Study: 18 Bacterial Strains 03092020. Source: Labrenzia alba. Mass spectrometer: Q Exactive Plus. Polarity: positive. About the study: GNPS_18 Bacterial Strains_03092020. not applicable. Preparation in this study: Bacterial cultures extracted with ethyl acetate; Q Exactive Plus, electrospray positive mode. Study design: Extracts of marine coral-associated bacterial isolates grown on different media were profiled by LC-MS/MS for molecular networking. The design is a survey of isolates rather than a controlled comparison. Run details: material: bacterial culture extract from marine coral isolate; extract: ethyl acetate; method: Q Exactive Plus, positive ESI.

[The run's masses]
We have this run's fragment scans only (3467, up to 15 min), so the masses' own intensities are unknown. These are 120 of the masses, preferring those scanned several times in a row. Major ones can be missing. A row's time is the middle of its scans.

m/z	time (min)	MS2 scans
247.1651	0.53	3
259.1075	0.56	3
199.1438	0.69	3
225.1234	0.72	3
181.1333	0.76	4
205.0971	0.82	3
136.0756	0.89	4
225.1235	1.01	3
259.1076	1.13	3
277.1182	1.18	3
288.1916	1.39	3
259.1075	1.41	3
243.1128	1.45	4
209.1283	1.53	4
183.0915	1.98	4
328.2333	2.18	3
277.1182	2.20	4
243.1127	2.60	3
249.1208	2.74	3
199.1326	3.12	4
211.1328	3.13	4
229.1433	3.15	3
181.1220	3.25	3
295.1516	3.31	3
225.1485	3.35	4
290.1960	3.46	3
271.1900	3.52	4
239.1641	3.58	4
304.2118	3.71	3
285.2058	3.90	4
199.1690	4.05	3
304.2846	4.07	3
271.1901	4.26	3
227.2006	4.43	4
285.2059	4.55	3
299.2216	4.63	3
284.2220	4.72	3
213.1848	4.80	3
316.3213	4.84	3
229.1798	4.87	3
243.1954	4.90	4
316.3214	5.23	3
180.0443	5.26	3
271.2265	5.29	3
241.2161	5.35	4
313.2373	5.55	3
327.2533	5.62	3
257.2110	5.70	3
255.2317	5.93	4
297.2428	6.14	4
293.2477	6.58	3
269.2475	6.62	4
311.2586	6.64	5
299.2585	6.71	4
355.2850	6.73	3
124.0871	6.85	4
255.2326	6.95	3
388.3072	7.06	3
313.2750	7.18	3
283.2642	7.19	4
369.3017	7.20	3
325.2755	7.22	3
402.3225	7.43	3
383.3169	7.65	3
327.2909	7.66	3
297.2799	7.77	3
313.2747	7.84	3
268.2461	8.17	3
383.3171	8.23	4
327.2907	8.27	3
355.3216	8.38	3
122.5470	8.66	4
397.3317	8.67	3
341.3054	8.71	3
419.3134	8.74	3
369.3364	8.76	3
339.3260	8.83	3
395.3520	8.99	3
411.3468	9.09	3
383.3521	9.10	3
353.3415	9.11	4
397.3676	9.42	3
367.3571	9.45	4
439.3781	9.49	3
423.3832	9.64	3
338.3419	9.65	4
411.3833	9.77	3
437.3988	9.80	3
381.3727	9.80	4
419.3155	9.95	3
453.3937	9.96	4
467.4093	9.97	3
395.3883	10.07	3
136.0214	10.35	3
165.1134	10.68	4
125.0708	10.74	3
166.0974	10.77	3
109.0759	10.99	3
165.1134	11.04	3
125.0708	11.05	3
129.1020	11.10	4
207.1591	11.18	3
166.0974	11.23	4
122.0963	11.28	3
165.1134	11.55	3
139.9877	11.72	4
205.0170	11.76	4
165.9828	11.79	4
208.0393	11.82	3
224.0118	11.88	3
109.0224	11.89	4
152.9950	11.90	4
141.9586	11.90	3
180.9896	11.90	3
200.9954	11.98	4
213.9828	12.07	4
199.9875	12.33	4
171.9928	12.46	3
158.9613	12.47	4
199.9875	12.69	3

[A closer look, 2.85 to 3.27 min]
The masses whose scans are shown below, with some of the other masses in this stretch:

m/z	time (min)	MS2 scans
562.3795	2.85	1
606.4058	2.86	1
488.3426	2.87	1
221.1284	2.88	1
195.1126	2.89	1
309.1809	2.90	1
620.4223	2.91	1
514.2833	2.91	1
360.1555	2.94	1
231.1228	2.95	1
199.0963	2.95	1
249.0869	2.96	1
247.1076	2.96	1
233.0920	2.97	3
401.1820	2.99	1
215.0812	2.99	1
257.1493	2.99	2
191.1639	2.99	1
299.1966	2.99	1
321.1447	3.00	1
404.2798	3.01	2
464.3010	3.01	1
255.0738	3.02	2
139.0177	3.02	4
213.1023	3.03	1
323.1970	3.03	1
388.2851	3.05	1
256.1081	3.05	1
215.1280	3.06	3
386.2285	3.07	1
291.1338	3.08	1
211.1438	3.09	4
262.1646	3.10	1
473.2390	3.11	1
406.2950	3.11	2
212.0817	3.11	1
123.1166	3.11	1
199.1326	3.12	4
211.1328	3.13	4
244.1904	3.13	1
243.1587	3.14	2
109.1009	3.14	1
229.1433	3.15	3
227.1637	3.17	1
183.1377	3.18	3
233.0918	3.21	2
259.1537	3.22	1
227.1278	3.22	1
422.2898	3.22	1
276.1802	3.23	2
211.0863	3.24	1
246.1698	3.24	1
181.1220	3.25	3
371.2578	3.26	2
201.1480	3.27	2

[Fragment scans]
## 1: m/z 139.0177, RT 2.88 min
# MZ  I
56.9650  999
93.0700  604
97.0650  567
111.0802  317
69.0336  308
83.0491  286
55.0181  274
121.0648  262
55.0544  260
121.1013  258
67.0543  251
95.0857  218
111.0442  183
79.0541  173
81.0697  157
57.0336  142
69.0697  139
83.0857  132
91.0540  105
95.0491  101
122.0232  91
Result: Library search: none. No confident formula. Fragments with one fitting formula: 57.0336 C3H5O+, 55.0544 C4H7+.

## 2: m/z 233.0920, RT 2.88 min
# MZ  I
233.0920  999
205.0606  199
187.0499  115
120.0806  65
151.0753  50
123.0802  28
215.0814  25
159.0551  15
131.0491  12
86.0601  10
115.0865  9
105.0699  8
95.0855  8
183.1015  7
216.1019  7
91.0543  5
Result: Likely nalidixic acid, CCn1cc(C(=O)O)c(=O)c2ccc(C)nc21 (C12H12N2O3, [M+H]+). (p = 0.84). Class: Diazanaphthalenes.
Candidates for C12H12N2O3 [M+H]+, with the chance of each: nalidixic acid, CCn1cc(C(=O)O)c(=O)c2ccc(C)nc21, p=0.84; 1-ethyl-7-methyl-4-oxo-1,8-naphthyridine-2-carboxylic acid, CCn1c(C(=O)O)cc(=O)c2ccc(C)nc21, p=0.07; not listed, p=0.09
Peak formulas, by exact mass: 233.0920 C12H13N2O3+ precursor; 215.0814 C12H11N2O2+; 205.0606 C10H9N2O3+; 187.0499 C10H7N2O2+; 159.0551 C9H7N2O+; 151.0753 C9H11O2+; 131.0491 C9H7O+; 123.0802 C8H11O+; 120.0806 C8H10N+; 105.0699 C8H9+; 86.0601 C4H8NO+

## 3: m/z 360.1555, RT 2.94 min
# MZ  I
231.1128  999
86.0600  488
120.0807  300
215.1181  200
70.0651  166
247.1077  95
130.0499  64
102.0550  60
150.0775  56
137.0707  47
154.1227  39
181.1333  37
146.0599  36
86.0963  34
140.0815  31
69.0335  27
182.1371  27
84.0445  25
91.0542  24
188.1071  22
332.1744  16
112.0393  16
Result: Likely formula C18H21N3O5 ([M+H]+, ion C18H22N3O5+). (p = 0.83).
Peak formulas, by exact mass: 247.1077 C13H15N2O3+; 231.1128 C13H15N2O2+; 215.1181 C13H15N2O+; 137.0707 C7H9N2O+; 130.0499 C5H8NO3+; 120.0807 C8H10N+; 102.0550 C4H8NO2+; 86.0600 C4H8NO+; 70.0651 C4H8N+

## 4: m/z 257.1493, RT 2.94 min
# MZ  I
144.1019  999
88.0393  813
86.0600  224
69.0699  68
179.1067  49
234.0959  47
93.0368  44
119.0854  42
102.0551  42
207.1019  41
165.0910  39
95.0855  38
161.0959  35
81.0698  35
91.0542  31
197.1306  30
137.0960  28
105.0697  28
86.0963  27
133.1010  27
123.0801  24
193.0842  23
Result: Best ion formula, uncertain: C12H21N2O4+. (p = 0.51).
Peak formulas, by exact mass: 179.1067 C11H15O2+; 144.1019 C7H14NO2+; 119.0854 C9H11+; 102.0551 C4H8NO2+; 88.0393 C3H6NO2+; 86.0600 C4H8NO+; 69.0699 C5H9+

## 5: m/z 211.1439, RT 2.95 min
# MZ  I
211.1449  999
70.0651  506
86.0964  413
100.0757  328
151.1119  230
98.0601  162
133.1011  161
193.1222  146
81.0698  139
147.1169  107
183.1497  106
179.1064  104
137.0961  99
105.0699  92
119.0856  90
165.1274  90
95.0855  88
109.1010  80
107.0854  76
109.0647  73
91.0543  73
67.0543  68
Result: Tentatively Cyclo(proline-leucine), CC(C)CC1NC(=O)C2CCCN2C1=O or a related isomer (C11H18N2O2, [M+H]+). (p = 0.60).
Candidates for C11H18N2O2 [M+H]+, with the chance of each: Cyclo(proline-leucine), CC(C)CC1NC(=O)C2CCCN2C1=O, p=0.18; not listed, p=0.82
Peak formulas, by exact mass: 211.1449 C11H19N2O2+ precursor; 183.1497 C10H19N2O+; 151.1119 C10H15O+; 137.0961 C9H13O+; 133.1011 C10H13+; 119.0856 C9H11+; 109.1010 C8H13+; 109.0647 C7H9O+; 107.0854 C8H11+; 105.0699 C8H9+; 100.0757 C5H10NO+; 98.0601 C5H8NO+; 95.0855 C7H11+; 91.0543 C7H7+; 86.0964 C5H12N+; 81.0698 C6H9+; 70.0651 C4H8N+; 67.0543 C5H7+

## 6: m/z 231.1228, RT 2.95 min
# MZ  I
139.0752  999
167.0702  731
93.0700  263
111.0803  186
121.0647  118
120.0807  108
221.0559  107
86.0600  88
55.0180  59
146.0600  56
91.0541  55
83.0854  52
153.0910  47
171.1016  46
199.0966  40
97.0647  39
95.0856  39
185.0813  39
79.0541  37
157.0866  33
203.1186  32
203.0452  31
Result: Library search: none. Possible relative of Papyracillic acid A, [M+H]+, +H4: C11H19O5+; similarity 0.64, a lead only. Ranked ion formulas (unconfirmed): C11H19O5+ 0.67. The first would be C11H18O5 as [M+H]+. Under C11H19O5+: assigned product ions: 199.0966 C10H15O4+, 171.1016 C9H15O3+, 167.0702 C9H11O3+, 153.0910 C9H13O2+, 139.0752 C8H11O2+, 121.0647 C8H9O+, 111.0803 C7H11O+, 93.0700 C7H9+, 91.0541 C7H7+, 83.0854 C6H11+, 55.0180 C3H3O+.

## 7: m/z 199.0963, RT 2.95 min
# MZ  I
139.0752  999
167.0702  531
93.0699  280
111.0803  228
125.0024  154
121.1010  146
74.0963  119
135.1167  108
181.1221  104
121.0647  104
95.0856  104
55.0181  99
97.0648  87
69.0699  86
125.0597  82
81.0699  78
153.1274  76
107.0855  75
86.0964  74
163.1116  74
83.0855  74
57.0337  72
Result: Likely formula C10H14O4 ([M+H]+, ion C10H15O4+). (p = 0.85).
Peak formulas, by exact mass: 167.0702 C9H11O3+; 139.0752 C8H11O2+; 125.0597 C7H9O2+; 121.1010 C9H13+; 121.0647 C8H9O+; 111.0803 C7H11O+; 107.0855 C8H11+; 97.0648 C6H9O+; 95.0856 C7H11+; 93.0699 C7H9+; 83.0855 C6H11+; 81.0699 C6H9+; 69.0699 C5H9+; 57.0337 C3H5O+; 55.0181 C3H3O+

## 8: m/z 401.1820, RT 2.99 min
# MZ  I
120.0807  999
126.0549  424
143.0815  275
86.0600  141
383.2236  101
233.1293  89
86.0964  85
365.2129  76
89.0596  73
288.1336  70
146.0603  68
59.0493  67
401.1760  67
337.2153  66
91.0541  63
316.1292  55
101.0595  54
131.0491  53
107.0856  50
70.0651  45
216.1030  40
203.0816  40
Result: Best ion formula, uncertain: C20H25N4O5+. Another ion of the same compound would help confirm this. (p = 0.79).
Peak formulas, by exact mass: 316.1292 C16H18N3O4+; 288.1336 C15H18N3O3+; 233.1293 C13H17N2O2+; 216.1030 C13H14NO2+; 146.0603 C9H8NO+; 143.0815 C6H11N2O2+; 131.0491 C9H7O+; 126.0549 C6H8NO2+; 120.0807 C8H10N+; 107.0856 C8H11+; 101.0595 C5H9O2+; 91.0541 C7H7+; 86.0964 C5H12N+; 86.0600 C4H8NO+; 70.0651 C4H8N+; 59.0493 C3H7O+

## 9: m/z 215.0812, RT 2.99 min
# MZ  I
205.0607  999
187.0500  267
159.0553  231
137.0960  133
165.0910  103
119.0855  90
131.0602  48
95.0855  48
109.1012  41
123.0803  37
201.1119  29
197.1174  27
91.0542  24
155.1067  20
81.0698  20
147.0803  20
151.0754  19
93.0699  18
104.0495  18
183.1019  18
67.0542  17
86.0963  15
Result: Elutes with scan 2, and together they fit one molecule, C12H12N2O3, as [M+H]+ there and [M+H-H2O]+ here. nalidixic acid, CCn1cc(C(=O)O)c(=O)c2ccc(C)nc21; C12H12N2O3, [M+H-H2O]+. No standard was run. Much of the strong signal is not assigned to this ion.

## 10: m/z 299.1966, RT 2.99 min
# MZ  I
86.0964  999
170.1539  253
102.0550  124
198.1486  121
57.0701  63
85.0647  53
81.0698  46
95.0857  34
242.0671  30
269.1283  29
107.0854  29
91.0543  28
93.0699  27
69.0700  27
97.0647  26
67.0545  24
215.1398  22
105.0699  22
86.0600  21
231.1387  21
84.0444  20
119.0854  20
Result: Likely formula C15H26N2O4 ([M+H]+, ion C15H27N2O4+). (p = 0.82).
Peak formulas, by exact mass: 198.1486 C11H20NO2+; 170.1539 C10H20NO+; 102.0550 C4H8NO2+; 86.0964 C5H12N+; 85.0647 C5H9O+; 81.0698 C6H9+; 57.0701 C4H9+

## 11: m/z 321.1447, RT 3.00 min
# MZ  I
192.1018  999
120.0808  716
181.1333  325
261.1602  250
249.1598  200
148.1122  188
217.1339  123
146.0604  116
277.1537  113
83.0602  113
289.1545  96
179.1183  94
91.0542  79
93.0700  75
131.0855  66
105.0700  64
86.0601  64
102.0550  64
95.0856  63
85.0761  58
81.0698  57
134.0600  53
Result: Likely formula C16H20N2O5 ([M+H]+, ion C16H21N2O5+). (p = 0.77).
Peak formulas, by exact mass: 277.1537 C15H21N2O3+; 249.1598 C14H21N2O2+; 217.1339 C13H17N2O+; 192.1018 C11H14NO2+; 181.1333 C10H17N2O+; 179.1183 C10H15N2O+; 148.1122 C10H14N+; 146.0604 C9H8NO+; 134.0600 C8H8NO+; 131.0855 C10H11+; 120.0808 C8H10N+; 105.0700 C8H9+; 102.0550 C4H8NO2+; 95.0856 C7H11+; 93.0700 C7H9+; 91.0542 C7H7+; 86.0601 C4H8NO+; 85.0761 C4H9N2+; 83.0602 C4H7N2+; 81.0698 C6H9+

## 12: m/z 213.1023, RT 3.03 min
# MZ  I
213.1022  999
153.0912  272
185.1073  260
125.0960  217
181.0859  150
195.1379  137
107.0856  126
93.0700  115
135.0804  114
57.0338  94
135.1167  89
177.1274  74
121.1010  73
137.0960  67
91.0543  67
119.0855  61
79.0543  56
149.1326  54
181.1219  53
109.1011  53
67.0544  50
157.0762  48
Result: Best ion formula, uncertain: C13H13N2O+. Another ion of the same compound would help confirm this.

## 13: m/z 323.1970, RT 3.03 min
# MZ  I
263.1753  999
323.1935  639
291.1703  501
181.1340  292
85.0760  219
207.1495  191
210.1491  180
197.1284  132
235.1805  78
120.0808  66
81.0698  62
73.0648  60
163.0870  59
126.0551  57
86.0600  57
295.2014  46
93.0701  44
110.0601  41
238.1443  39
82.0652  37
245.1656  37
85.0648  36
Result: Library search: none. Ranked ion formulas (unconfirmed): C17H27N2O4+ 0.77. Under C17H27N2O4+: assigned product ions: 295.2014 C16H27N2O3+, 291.1703 C16H23N2O3+, 263.1753 C15H23N2O2+, 235.1805 C14H23N2O+, 210.1491 C12H20NO2+, 207.1495 C12H19N2O+, 197.1284 C10H17N2O2+, 181.1340 C10H17N2O+, 163.0870 C9H11N2O+, 126.0551 C6H8NO2+, 120.0808 C8H10N+, 110.0601 C6H8NO+, 93.0701 C7H9+, 86.0600 C4H8NO+, 85.0760 C4H9N2+, 81.0698 C6H9+, 73.0648 C4H9O+. Precursor loses CH4O to 291.1703, C2H4O2 to 263.1753.

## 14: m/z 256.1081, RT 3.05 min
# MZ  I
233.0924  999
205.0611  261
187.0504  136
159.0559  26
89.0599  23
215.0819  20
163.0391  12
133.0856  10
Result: Ion formula C14H14N3O2+; adduct and structure open. Another ion of the same compound would help confirm this. Much of the strong signal is not assigned to this ion.

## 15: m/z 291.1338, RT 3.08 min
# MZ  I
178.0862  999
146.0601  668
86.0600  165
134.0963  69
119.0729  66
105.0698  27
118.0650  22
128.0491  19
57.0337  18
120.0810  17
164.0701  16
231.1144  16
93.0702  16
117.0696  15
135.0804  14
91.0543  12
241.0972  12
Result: Likely formula C15H18N2O4 ([M+H]+, ion C15H19N2O4+). (p = 0.93). Class: Carboxylic acids and derivatives.
Peak formulas, by exact mass: 178.0862 C10H12NO2+; 146.0601 C9H8NO+; 134.0963 C9H12N+; 86.0600 C4H8NO+

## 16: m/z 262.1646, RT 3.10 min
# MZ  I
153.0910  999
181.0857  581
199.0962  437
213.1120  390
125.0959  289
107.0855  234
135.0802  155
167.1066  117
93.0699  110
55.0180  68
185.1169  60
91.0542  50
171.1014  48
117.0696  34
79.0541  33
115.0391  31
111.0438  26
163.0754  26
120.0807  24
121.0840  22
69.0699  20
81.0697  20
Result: Likely formula C12H20O5 ([M+NH4]+, ion C12H24NO5+). (p = 0.98).
Candidates for C12H20O5 [M+NH4]+, with the chance of each: dimethyl 4-oxodecanedioate, COC(=O)CCCCCC(=O)CCC(=O)OC, p=0.42; dimethyl 5-oxodecanedioate, COC(=O)CCCCC(=O)CCCC(=O)OC, p=0.04; not listed, p=0.54
Peak formulas, by exact mass: 213.1120 C11H17O4+; 199.0962 C10H15O4+; 185.1169 C10H17O3+; 181.0857 C10H13O3+; 171.1014 C9H15O3+; 167.1066 C10H15O2+; 153.0910 C9H13O2+; 135.0802 C9H11O+; 125.0959 C8H13O+; 107.0855 C8H11+; 93.0699 C7H9+; 91.0542 C7H7+; 55.0180 C3H3O+

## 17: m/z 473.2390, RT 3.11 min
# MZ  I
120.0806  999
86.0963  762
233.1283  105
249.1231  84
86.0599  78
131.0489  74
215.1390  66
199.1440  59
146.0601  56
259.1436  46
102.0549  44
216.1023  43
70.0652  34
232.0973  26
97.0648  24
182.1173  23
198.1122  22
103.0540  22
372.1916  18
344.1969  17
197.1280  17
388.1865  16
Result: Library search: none. Ranked ion formulas (unconfirmed): C24H33N4O6+ 0.09. Fragments with one fitting formula: 120.0806 C8H10N+, 86.0963 C5H12N+, 86.0599 C4H8NO+. Possible markers: 120.0806 (phenylalanine immonium), 86.0963 (leucine or isoleucine immonium).

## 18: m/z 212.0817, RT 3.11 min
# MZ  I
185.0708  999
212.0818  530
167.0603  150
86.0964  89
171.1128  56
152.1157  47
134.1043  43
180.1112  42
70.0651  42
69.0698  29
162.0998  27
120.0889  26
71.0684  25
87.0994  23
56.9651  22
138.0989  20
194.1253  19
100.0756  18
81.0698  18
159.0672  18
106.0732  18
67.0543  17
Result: Best ion formula, uncertain: C12H10N3O+. The call may need more than this one scan. (p = 0.82).
Candidates for C12H9N3O [M+H]+, with the chance of each: 9H-Pyrido[3,4-b]indole-1-carboxamide, NC(=O)c1nccc2c1[nH]c1ccccc12, p=0.18; 9H-pyrido[3,4-b]indole-3-carboxamide, NC(=O)c1cc2c(cn1)[nH]c1ccccc12, p=0.09; not listed, p=0.73
Peak formulas, by exact mass: 212.0818 C12H10N3O+ precursor; 185.0708 C11H9N2O+; 167.0603 C11H7N2+

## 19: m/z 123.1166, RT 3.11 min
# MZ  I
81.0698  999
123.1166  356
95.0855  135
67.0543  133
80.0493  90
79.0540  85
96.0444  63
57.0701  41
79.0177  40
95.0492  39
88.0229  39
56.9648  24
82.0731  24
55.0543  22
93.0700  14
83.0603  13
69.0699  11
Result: Ion formula C9H15+; adduct and structure open. May be an in-source fragment. (p = 1.00).
Peak formulas, by exact mass: 123.1166 C9H15+ precursor; 95.0855 C7H11+; 81.0698 C6H9+; 79.0540 C6H7+; 67.0543 C5H7+; 57.0701 C4H9+

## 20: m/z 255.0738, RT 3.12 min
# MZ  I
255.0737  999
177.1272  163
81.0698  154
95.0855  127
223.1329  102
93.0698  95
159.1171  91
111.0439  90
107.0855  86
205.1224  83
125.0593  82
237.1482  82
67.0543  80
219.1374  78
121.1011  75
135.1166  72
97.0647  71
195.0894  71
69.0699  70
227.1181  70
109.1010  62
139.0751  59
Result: This mass peaks at the same time as that of scan 2, and together they fit one molecule, C12H12N2O3, as [M+H]+ there and [M+Na]+ here. So this ion is probably C12H12N2NaO3+.
Peak formulas, by exact mass: 255.0737 C12H12N2NaO3+ precursor; 139.0751 C8H11O2+; 125.0593 C7H9O2+; 111.0439 C6H7O2+; 107.0855 C8H11+; 97.0647 C6H9O+; 93.0698 C7H9+; 81.0698 C6H9+; 69.0699 C5H9+; 67.0543 C5H7+

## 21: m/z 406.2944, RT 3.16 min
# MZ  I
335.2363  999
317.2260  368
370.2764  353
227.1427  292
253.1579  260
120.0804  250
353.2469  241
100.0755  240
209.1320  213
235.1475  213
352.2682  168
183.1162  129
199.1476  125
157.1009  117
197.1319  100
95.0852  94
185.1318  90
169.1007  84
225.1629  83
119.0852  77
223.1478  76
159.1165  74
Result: Likely formula C24H39NO4 ([M+H]+, ion C24H40NO4+). (p = 0.84).
Candidates for C24H39NO4 [M+H]+, with the chance of each: CC(CCC(N)=O)C1CCC2C3C(=O)CC4CC(O)CCC4(C)C3CC(O)C12C (in silico), p=0.15; not listed, p=0.85
Peak formulas, by exact mass: 353.2469 C24H33O2+; 335.2363 C24H31O+; 317.2260 C24H29+; 223.1478 C17H19+; 209.1320 C16H17+; 199.1476 C15H19+; 197.1319 C15H17+; 185.1318 C14H17+; 183.1162 C14H15+; 169.1007 C13H13+; 159.1165 C12H15+; 157.1009 C12H13+; 120.0804 C8H10N+; 119.0852 C9H11+; 100.0755 C5H10NO+; 95.0852 C7H11+

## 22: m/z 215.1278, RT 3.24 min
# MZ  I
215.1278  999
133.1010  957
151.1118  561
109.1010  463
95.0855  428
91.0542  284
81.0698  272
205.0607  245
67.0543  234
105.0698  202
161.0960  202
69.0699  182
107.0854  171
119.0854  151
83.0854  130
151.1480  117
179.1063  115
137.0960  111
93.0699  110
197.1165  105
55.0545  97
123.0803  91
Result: Ion formula C11H19O4+; adduct and structure open. (p = 1.00).
Peak formulas, by exact mass: 215.1278 C11H19O4+ precursor; 197.1165 C11H17O3+; 179.1063 C11H15O2+; 161.0960 C11H13O+; 151.1118 C10H15O+; 137.0960 C9H13O+; 133.1010 C10H13+; 123.0803 C8H11O+; 119.0854 C9H11+; 109.1010 C8H13+; 107.0854 C8H11+; 105.0698 C8H9+; 95.0855 C7H11+; 93.0699 C7H9+; 91.0542 C7H7+; 83.0854 C6H11+; 81.0698 C6H9+; 69.0699 C5H9+; 67.0543 C5H7+; 55.0545 C4H7+

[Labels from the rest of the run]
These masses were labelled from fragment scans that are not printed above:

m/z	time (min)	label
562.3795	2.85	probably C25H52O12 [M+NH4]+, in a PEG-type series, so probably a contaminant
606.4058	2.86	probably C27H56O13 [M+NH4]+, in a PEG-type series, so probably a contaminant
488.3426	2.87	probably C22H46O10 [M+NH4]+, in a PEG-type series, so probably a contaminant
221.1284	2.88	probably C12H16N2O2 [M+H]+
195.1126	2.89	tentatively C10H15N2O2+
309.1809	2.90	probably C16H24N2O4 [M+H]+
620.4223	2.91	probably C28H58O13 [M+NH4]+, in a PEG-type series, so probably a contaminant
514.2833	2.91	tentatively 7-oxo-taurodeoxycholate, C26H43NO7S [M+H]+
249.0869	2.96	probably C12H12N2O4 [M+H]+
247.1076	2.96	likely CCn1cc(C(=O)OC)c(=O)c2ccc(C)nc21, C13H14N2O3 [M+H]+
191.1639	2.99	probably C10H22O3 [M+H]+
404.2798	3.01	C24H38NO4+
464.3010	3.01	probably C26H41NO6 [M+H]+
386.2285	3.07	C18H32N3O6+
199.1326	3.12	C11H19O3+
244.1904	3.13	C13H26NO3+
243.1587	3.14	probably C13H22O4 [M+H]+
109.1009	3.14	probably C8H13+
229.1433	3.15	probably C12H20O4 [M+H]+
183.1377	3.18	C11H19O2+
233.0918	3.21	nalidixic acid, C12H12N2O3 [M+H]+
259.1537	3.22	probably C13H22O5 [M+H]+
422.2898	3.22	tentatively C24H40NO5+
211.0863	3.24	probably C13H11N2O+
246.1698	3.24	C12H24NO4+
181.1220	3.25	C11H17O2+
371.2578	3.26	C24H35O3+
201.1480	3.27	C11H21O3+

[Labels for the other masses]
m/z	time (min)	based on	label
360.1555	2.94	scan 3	probably C18H21N3O5 [M+H]+
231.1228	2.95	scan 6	not assigned
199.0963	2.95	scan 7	probably C10H14O4 [M+H]+
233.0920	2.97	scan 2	likely nalidixic acid, C12H12N2O3 [M+H]+
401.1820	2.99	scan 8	tentatively C20H25N4O5+
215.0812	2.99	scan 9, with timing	probably [M+H-H2O]+ of the molecule that gives 233.0920 (likely nalidixic acid)
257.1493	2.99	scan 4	tentatively C12H21N2O4+
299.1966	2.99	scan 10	probably C15H26N2O4 [M+H]+
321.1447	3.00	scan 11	probably C16H20N2O5 [M+H]+
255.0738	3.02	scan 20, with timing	probably [M+Na]+ of the molecule that gives 233.0920 (likely nalidixic acid)
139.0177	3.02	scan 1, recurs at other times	not assigned (perhaps background, or a peak's tail)
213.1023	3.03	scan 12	tentatively C13H13N2O+
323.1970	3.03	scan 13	not assigned
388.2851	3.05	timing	probably [M+H-H2O]+ of the molecule that gives 406.2950 (C24H39NO4)
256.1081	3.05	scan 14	probably C14H14N3O2+ (the spectrum may be mixed)
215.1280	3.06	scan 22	C11H19O4+
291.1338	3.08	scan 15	probably C15H18N2O4 [M+H]+
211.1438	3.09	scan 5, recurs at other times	tentatively Cyclo(proline-leucine) or an isomer, C11H18N2O2 [M+H]+ (perhaps background, or a peak's tail)
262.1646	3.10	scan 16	probably C12H20O5 [M+NH4]+
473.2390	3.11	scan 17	not assigned
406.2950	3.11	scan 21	probably C24H39NO4 [M+H]+
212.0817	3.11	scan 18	tentatively C12H10N3O+
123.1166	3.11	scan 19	C9H15+
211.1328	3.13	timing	probably [M+H-H2O]+ of the molecule that gives 229.1433 (C12H20O4)
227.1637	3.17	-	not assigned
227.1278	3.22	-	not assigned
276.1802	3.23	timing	probably [M+NH4]+ of the molecule that gives 259.1537 (C13H22O5)

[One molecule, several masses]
- At 2.97 min, 3 masses probably come from one molecule, likely nalidixic acid (C12H12N2O3): 233.0920 [M+H]+, 255.0738 [M+Na]+ and 215.0812 [M+H-H2O]+.
- At 3.11 min, 2 masses probably come from one molecule, C24H39NO4: 406.2950 [M+H]+ and 388.2851 [M+H-H2O]+.
- At 3.15 min, 2 masses probably come from one molecule, C12H20O4: 229.1433 [M+H]+ and 211.1328 [M+H-H2O]+.
- At 3.22 min, 2 masses probably come from one molecule, C13H22O5: 259.1537 [M+H]+ and 276.1802 [M+NH4]+.